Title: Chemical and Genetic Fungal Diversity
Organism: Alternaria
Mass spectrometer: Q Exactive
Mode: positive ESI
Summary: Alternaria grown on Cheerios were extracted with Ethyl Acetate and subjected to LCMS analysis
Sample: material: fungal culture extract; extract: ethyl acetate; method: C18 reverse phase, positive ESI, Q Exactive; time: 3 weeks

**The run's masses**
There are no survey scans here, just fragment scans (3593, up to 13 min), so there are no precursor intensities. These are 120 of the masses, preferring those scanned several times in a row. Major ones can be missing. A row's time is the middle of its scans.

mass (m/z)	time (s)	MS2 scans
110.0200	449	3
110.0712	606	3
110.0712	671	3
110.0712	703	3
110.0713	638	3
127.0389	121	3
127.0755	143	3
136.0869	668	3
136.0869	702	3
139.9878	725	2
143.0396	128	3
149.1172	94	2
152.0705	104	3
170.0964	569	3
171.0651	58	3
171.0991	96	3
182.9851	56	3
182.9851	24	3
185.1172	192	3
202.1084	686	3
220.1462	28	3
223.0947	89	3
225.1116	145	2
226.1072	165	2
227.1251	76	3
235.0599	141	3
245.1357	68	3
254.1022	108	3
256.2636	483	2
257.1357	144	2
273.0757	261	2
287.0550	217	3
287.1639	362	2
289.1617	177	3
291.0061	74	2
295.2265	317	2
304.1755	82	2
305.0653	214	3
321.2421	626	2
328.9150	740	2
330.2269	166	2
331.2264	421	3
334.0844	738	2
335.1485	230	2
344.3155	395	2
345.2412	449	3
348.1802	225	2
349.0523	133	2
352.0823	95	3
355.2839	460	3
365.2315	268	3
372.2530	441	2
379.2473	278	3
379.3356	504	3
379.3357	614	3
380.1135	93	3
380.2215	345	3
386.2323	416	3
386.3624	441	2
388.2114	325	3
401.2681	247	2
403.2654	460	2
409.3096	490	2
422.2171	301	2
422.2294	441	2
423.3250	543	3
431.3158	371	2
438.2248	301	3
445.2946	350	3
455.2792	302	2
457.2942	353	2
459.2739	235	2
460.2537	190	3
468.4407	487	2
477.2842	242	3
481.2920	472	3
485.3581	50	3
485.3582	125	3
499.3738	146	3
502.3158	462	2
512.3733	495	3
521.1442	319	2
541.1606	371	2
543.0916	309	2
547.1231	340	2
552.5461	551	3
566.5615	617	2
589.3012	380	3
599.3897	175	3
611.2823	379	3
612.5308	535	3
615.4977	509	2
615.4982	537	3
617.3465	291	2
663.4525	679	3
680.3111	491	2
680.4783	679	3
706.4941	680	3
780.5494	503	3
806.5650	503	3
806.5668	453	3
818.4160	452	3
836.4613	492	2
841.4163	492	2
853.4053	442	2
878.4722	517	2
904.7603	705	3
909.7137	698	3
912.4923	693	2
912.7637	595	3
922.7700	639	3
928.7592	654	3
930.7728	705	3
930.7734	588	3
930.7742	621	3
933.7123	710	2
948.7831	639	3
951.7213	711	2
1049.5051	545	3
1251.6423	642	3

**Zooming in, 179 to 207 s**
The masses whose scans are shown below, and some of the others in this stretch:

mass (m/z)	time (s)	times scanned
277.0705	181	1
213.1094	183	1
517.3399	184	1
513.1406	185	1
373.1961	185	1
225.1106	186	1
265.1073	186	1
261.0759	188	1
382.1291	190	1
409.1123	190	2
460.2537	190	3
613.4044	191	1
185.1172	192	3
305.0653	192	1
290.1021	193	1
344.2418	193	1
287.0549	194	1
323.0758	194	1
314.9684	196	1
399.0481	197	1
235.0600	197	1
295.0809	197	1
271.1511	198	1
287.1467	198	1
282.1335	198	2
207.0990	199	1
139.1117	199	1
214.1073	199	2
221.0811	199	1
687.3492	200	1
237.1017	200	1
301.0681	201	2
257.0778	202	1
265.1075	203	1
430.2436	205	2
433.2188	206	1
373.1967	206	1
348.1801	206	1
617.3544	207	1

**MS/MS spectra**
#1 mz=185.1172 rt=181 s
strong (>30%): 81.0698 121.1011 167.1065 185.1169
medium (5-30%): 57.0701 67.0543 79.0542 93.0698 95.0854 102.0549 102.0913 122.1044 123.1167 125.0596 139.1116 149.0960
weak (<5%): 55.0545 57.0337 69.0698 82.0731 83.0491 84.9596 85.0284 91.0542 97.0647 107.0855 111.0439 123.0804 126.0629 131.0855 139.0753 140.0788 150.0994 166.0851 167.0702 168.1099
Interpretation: C10H17O3+; most likely C10H16O3 as [M+H]+. No structure assigned.
Assigned peaks:
- 57.0701 C4H9+
- 67.0543 C5H7+
- 79.0542 C6H7+
- 81.0698 C6H9+
- 93.0698 C7H9+
- 95.0854 C7H11+
- 111.0439 C6H7O2+
- 121.1011 C9H13+
- 123.0804 C8H11O+
- 123.1167 C9H15+
- 125.0596 C7H9O2+
- 131.0855 C10H11+
- 139.0753 C8H11O2+
- 139.1116 C9H15O+
- 149.0960 C10H13O+
- 167.1065 C10H15O2+
- 185.1169 C10H17O3+ (precursor)

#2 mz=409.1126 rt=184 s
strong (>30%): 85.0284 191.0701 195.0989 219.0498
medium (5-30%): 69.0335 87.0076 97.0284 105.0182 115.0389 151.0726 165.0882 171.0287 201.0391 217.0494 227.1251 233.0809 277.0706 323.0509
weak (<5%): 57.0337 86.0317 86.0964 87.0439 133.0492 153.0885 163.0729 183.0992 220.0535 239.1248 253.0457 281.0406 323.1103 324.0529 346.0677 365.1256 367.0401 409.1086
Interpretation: C19H21O10+; most likely C19H20O10 as [M+H]+. No structure assigned.
Assigned peaks:
- 69.0335 C4H5O+
- 85.0284 C4H5O2+
- 87.0076 C3H3O3+
- 97.0284 C5H5O2+
- 105.0182 C3H5O4+
- 115.0389 C5H7O3+
- 171.0287 C7H7O5+
- 191.0701 C11H11O3+
- 201.0391 C8H9O6+
- 217.0494 C12H9O4+
- 219.0498 C8H11O7+
- 233.0809 C13H13O4+
- 277.0706 C14H13O6+
- 409.1086 C19H21O10+ (precursor)

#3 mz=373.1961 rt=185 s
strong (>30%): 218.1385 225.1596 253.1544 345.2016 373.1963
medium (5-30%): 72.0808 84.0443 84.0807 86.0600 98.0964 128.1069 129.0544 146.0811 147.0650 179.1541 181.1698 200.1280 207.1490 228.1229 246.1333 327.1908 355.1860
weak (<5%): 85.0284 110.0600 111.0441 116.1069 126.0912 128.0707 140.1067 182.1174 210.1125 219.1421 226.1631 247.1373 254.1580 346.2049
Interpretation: C17H29N2O7+; most likely C17H28N2O7 as [M+H]+. No structure assigned.
Assigned peaks:
- 72.0808 C4H10N+
- 84.0443 C4H6NO+
- 84.0807 C5H10N+
- 85.0284 C4H5O2+
- 86.0600 C4H8NO+
- 98.0964 C6H12N+
- 111.0441 C6H7O2+
- 116.1069 C6H14NO+
- 128.0707 C6H10NO2+
- 128.1069 C7H14NO+
- 129.0544 C6H9O3+
- 140.1067 C8H14NO+
- 146.0811 C6H12NO3+
- 147.0650 C6H11O4+
- 179.1541 C11H19N2+
- 181.1698 C11H21N2+
- 182.1174 C10H16NO2+
- 200.1280 C10H18NO3+
- 207.1490 C12H19N2O+
- 218.1385 C10H20NO4+
- 225.1596 C12H21N2O2+
- 228.1229 C11H18NO4+
- 246.1333 C11H20NO5+
- 253.1544 C13H21N2O3+
- 327.1908 C16H27N2O5+
- 345.2016 C16H29N2O6+
- 355.1860 C17H27N2O6+
- 373.1963 C17H29N2O7+ (precursor)

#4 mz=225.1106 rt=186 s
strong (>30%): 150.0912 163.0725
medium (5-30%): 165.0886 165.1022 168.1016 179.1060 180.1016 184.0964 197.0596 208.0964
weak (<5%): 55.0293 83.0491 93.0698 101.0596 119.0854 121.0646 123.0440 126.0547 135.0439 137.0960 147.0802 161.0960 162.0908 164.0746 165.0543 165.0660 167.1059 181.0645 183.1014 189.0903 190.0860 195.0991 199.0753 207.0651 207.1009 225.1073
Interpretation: Neutral losses: C2H4O2 to 165.0886. Low-mass fragments fit 165.1022 C9H13N2O+, 150.0912 C9H12NO+.

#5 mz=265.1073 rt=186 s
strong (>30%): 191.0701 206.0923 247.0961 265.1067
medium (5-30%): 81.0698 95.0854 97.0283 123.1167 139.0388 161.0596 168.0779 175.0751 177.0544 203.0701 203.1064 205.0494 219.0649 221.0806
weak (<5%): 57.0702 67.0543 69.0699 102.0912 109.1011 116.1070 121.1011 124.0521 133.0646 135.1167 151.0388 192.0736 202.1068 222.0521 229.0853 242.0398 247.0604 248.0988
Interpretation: C14H17O5+; most likely C14H16O5 as [M+H]+. No structure assigned.
Assigned peaks:
- 57.0702 C4H9+
- 67.0543 C5H7+
- 69.0699 C5H9+
- 81.0698 C6H9+
- 95.0854 C7H11+
- 97.0283 C5H5O2+
- 109.1011 C8H13+
- 133.0646 C9H9O+
- 139.0388 C7H7O3+
- 151.0388 C8H7O3+
- 161.0596 C10H9O2+
- 168.0779 C9H12O3+•
- 175.0751 C11H11O2+
- 177.0544 C10H9O3+
- 191.0701 C11H11O3+
- 203.0701 C12H11O3+
- 203.1064 C13H15O2+
- 205.0494 C11H9O4+
- 219.0649 C12H11O4+
- 221.0806 C12H13O4+
- 229.0853 C14H13O3+
- 247.0961 C14H15O4+
- 265.1067 C14H17O5+ (precursor)

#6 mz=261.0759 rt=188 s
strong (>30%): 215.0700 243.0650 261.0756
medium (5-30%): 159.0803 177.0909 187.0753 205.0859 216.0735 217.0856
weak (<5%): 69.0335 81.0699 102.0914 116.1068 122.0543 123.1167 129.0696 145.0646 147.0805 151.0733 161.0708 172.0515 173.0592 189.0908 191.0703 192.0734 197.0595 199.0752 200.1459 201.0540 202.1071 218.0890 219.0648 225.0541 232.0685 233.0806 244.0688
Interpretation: Composition C14H13O5+; not identified further.
Assigned peaks:
- 159.0803 C11H11O+
- 177.0909 C11H13O2+
- 187.0753 C12H11O2+
- 197.0595 C13H9O2+
- 205.0859 C12H13O3+
- 215.0700 C13H11O3+
- 217.0856 C13H13O3+
- 219.0648 C12H11O4+
- 233.0806 C13H13O4+
- 243.0650 C14H11O4+
- 261.0756 C14H13O5+ (precursor)

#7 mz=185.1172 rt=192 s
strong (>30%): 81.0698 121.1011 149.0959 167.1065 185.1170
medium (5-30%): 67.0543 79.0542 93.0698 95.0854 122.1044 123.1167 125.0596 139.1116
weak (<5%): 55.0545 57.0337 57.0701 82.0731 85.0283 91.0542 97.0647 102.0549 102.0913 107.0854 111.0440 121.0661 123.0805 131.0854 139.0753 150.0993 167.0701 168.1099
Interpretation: C10H17O3+; most likely C10H16O3 as [M+H]+. No structure assigned.
Assigned peaks:
- 67.0543 C5H7+
- 79.0542 C6H7+
- 81.0698 C6H9+
- 93.0698 C7H9+
- 95.0854 C7H11+
- 111.0440 C6H7O2+
- 121.1011 C9H13+
- 123.1167 C9H15+
- 125.0596 C7H9O2+
- 131.0854 C10H11+
- 139.1116 C9H15O+
- 149.0959 C10H13O+
- 167.1065 C10H15O2+
- 185.1170 C10H17O3+ (precursor)

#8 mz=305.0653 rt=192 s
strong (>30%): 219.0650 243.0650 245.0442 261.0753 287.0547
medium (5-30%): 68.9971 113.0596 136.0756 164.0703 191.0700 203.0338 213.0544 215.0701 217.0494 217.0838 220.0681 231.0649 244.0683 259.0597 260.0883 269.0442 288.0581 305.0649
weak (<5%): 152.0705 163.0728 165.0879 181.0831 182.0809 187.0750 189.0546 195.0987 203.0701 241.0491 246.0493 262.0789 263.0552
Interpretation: Composition C15H13O7+; not identified further.
Assigned peaks:
- 68.9971 C3HO2+
- 191.0700 C11H11O3+
- 203.0338 C11H7O4+
- 203.0701 C12H11O3+
- 213.0544 C13H9O3+
- 215.0701 C13H11O3+
- 217.0494 C12H9O4+
- 219.0650 C12H11O4+
- 231.0649 C13H11O4+
- 243.0650 C14H11O4+
- 245.0442 C13H9O5+
- 259.0597 C14H11O5+
- 261.0753 C14H13O5+
- 269.0442 C15H9O5+
- 287.0547 C15H11O6+
- 305.0649 C15H13O7+ (precursor)

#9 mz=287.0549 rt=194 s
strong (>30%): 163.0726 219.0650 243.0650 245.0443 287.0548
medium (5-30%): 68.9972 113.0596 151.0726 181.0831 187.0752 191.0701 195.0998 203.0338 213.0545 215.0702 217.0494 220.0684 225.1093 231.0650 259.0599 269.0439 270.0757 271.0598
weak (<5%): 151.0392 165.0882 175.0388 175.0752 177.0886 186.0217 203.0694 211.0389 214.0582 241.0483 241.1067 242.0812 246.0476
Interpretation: Composition C15H11O6+; not identified further.
Assigned peaks:
- 68.9972 C3HO2+
- 187.0752 C12H11O2+
- 203.0338 C11H7O4+
- 213.0545 C13H9O3+
- 215.0702 C13H11O3+
- 217.0494 C12H9O4+
- 231.0650 C13H11O4+
- 243.0650 C14H11O4+
- 245.0443 C13H9O5+
- 259.0599 C14H11O5+
- 269.0439 C15H9O5+
- 287.0548 C15H11O6+ (precursor)

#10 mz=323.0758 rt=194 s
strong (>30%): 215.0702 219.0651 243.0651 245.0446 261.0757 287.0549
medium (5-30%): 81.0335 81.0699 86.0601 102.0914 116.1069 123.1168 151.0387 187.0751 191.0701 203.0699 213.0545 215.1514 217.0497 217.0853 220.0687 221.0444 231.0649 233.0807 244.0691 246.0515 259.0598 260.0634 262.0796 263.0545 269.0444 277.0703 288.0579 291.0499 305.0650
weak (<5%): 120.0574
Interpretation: C15H15O8+; most likely C15H14O8 as [M+H]+. No structure assigned.
Assigned peaks:
- 81.0335 C5H5O+
- 81.0699 C6H9+
- 151.0387 C8H7O3+
- 187.0751 C12H11O2+
- 191.0701 C11H11O3+
- 203.0699 C12H11O3+
- 213.0545 C13H9O3+
- 215.0702 C13H11O3+
- 217.0497 C12H9O4+
- 217.0853 C13H13O3+
- 219.0651 C12H11O4+
- 221.0444 C11H9O5+
- 231.0649 C13H11O4+
- 233.0807 C13H13O4+
- 243.0651 C14H11O4+
- 245.0446 C13H9O5+
- 259.0598 C14H11O5+
- 261.0757 C14H13O5+
- 263.0545 C13H11O6+
- 269.0444 C15H9O5+
- 277.0703 C14H13O6+
- 287.0549 C15H11O6+
- 291.0499 C14H11O7+
- 305.0650 C15H13O7+
Candidates for C15H14O8 [M+H]+, with the chance of each:
- COc1cc(O)c(C(=O)O)c(C2=CC(=O)OC2(C)CC(=O)O)c1, p=0.20
- COc1cc(O)c2c(c1)C1(CC(=O)O)OC(=O)CC1(C)OC2=O, p=0.06
- Altenuic acid IV, COc1cc(O)c(C(=O)O)c(C(=CC(=O)O)C(C)=CC(=O)O)c1, p=0.06
- COc1cc(O)c2c(c1)C(=CC(=O)O)C(C)(CC(=O)O)OC2=O, p=0.04
- something else, p=0.64

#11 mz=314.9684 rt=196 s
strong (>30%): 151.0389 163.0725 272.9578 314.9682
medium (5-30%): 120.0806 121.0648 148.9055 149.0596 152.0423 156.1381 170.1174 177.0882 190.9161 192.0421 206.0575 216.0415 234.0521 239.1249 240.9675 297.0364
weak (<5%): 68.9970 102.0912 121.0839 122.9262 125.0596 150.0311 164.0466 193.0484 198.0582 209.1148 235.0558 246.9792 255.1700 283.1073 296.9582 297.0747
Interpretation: Neutral losses: C2H2O to 272.9578.

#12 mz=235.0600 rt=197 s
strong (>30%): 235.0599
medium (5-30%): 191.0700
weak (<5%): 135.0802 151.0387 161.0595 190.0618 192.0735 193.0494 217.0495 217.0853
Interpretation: C12H11O5+; most likely C12H10O5 as [M+H]+. No structure assigned.
Assigned peaks:
- 135.0802 C9H11O+
- 151.0387 C8H7O3+
- 161.0595 C10H9O2+
- 191.0700 C11H11O3+
- 193.0494 C10H9O4+
- 217.0495 C12H9O4+
- 235.0599 C12H11O5+ (precursor)
Candidates for C12H10O5 [M+H]+, with the chance of each:
- COc1ccc2c(CC(=O)O)cc(=O)oc2c1, p=0.24
- Cc1cc(O)cc2oc(CC(=O)O)cc(=O)c12 (in silico), p=0.04
- 2-(7-hydroxy-8-methyl-2-oxochromen-4-yl)acetic acid, Cc1c(O)ccc2c(CC(=O)O)cc(=O)oc12, p=0.03
- something else, p=0.69

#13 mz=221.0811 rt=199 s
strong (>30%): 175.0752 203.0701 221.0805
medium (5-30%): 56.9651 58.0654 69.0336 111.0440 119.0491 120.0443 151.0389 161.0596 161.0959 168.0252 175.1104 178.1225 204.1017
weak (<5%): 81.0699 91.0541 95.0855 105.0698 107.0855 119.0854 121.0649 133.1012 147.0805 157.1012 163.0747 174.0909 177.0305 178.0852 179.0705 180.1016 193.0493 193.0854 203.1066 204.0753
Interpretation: Composition C12H13O4+; not identified further.
Assigned peaks:
- 69.0336 C4H5O+
- 81.0699 C6H9+
- 91.0541 C7H7+
- 105.0698 C8H9+
- 107.0855 C8H11+
- 111.0440 C6H7O2+
- 119.0491 C8H7O+
- 119.0854 C9H11+
- 121.0649 C8H9O+
- 133.1012 C10H13+
- 147.0805 C10H11O+
- 151.0389 C8H7O3+
- 161.0596 C10H9O2+
- 163.0747 C10H11O2+
- 175.0752 C11H11O2+
- 179.0705 C10H11O3+
- 193.0493 C10H9O4+
- 193.0854 C11H13O3+
- 203.0701 C12H11O3+
- 221.0805 C12H13O4+ (precursor)

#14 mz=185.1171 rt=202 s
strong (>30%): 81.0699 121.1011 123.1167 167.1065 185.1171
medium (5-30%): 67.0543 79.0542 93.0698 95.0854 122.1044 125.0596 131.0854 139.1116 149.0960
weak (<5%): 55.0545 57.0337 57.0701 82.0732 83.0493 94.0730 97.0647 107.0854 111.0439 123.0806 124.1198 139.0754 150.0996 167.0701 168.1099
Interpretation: C10H17O3+; most likely C10H16O3 as [M+H]+. No structure assigned.
Assigned peaks:
- 67.0543 C5H7+
- 79.0542 C6H7+
- 81.0699 C6H9+
- 93.0698 C7H9+
- 95.0854 C7H11+
- 121.1011 C9H13+
- 123.1167 C9H15+
- 125.0596 C7H9O2+
- 131.0854 C10H11+
- 139.1116 C9H15O+
- 149.0960 C10H13O+
- 167.1065 C10H15O2+
- 185.1171 C10H17O3+ (precursor)

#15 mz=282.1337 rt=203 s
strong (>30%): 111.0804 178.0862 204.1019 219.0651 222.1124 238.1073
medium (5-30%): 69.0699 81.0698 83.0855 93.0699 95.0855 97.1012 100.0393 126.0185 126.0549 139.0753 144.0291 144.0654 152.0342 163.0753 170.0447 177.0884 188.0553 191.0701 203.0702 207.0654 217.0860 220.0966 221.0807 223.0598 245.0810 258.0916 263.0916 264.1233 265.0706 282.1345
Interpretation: C14H20NO5+; most likely C14H19NO5 as [M+H]+. No structure assigned.
Assigned peaks:
- 69.0699 C5H9+
- 81.0698 C6H9+
- 83.0855 C6H11+
- 93.0699 C7H9+
- 95.0855 C7H11+
- 97.1012 C7H13+
- 100.0393 C4H6NO2+
- 111.0804 C7H11O+
- 126.0185 C5H4NO3+
- 126.0549 C6H8NO2+
- 139.0753 C8H11O2+
- 144.0291 C5H6NO4+
- 144.0654 C6H10NO3+
- 152.0342 C7H6NO3+
- 163.0753 C10H11O2+
- 170.0447 C7H8NO4+
- 178.0862 C10H12NO2+
- 188.0553 C7H10NO5+
- 191.0701 C11H11O3+
- 203.0702 C12H11O3+
- 204.1019 C12H14NO2+
- 207.0654 C11H11O4+
- 217.0860 C13H13O3+
- 219.0651 C12H11O4+
- 220.0966 C12H14NO3+
- 221.0807 C12H13O4+
- 222.1124 C12H16NO3+
- 223.0598 C11H11O5+
- 238.1073 C12H16NO4+
- 264.1233 C14H18NO4+
- 282.1345 C14H20NO5+ (precursor)

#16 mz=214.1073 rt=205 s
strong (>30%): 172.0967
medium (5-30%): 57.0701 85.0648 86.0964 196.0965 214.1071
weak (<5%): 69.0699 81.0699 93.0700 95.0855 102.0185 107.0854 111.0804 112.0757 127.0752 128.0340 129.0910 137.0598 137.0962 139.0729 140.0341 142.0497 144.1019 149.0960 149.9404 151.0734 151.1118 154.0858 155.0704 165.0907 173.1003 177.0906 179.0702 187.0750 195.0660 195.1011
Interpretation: Composition C10H16NO4+; not identified further.
Assigned peaks:
- 57.0701 C4H9+
- 85.0648 C5H9O+
- 86.0964 C5H12N+
- 140.0341 C6H6NO3+
- 172.0967 C8H14NO3+
- 196.0965 C10H14NO3+
- 214.1071 C10H16NO4+ (precursor)

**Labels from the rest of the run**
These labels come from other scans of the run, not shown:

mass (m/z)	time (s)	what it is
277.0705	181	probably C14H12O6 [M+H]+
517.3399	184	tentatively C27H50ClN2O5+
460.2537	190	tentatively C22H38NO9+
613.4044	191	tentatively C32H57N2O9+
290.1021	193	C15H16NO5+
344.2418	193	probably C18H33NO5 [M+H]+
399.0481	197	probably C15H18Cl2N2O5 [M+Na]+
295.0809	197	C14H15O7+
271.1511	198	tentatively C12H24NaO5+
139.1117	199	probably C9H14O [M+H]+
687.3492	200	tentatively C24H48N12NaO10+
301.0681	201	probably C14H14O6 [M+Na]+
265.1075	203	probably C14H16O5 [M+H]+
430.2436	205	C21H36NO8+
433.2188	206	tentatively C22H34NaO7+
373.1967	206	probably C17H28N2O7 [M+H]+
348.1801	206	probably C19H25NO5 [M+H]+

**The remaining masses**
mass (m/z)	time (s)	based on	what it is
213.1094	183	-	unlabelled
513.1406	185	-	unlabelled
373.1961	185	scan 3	probably C17H28N2O7 [M+H]+
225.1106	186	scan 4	unlabelled
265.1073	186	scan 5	probably C14H16O5 [M+H]+
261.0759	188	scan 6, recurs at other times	C14H13O5+ (perhaps background, or a peak's tail)
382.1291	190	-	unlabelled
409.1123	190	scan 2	probably C19H20O10 [M+H]+
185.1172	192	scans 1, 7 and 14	probably C10H16O3 [M+H]+
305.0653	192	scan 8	C15H13O7+
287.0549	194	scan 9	C15H11O6+
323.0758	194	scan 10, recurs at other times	probably C15H14O8 [M+H]+ (perhaps background, or a peak's tail)
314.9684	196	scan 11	unlabelled
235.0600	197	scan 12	probably C12H10O5 [M+H]+
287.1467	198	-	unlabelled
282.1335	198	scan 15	probably C14H19NO5 [M+H]+
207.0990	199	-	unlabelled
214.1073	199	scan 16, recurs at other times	C10H16NO4+ (perhaps background, or a peak's tail)
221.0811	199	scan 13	C12H13O4+
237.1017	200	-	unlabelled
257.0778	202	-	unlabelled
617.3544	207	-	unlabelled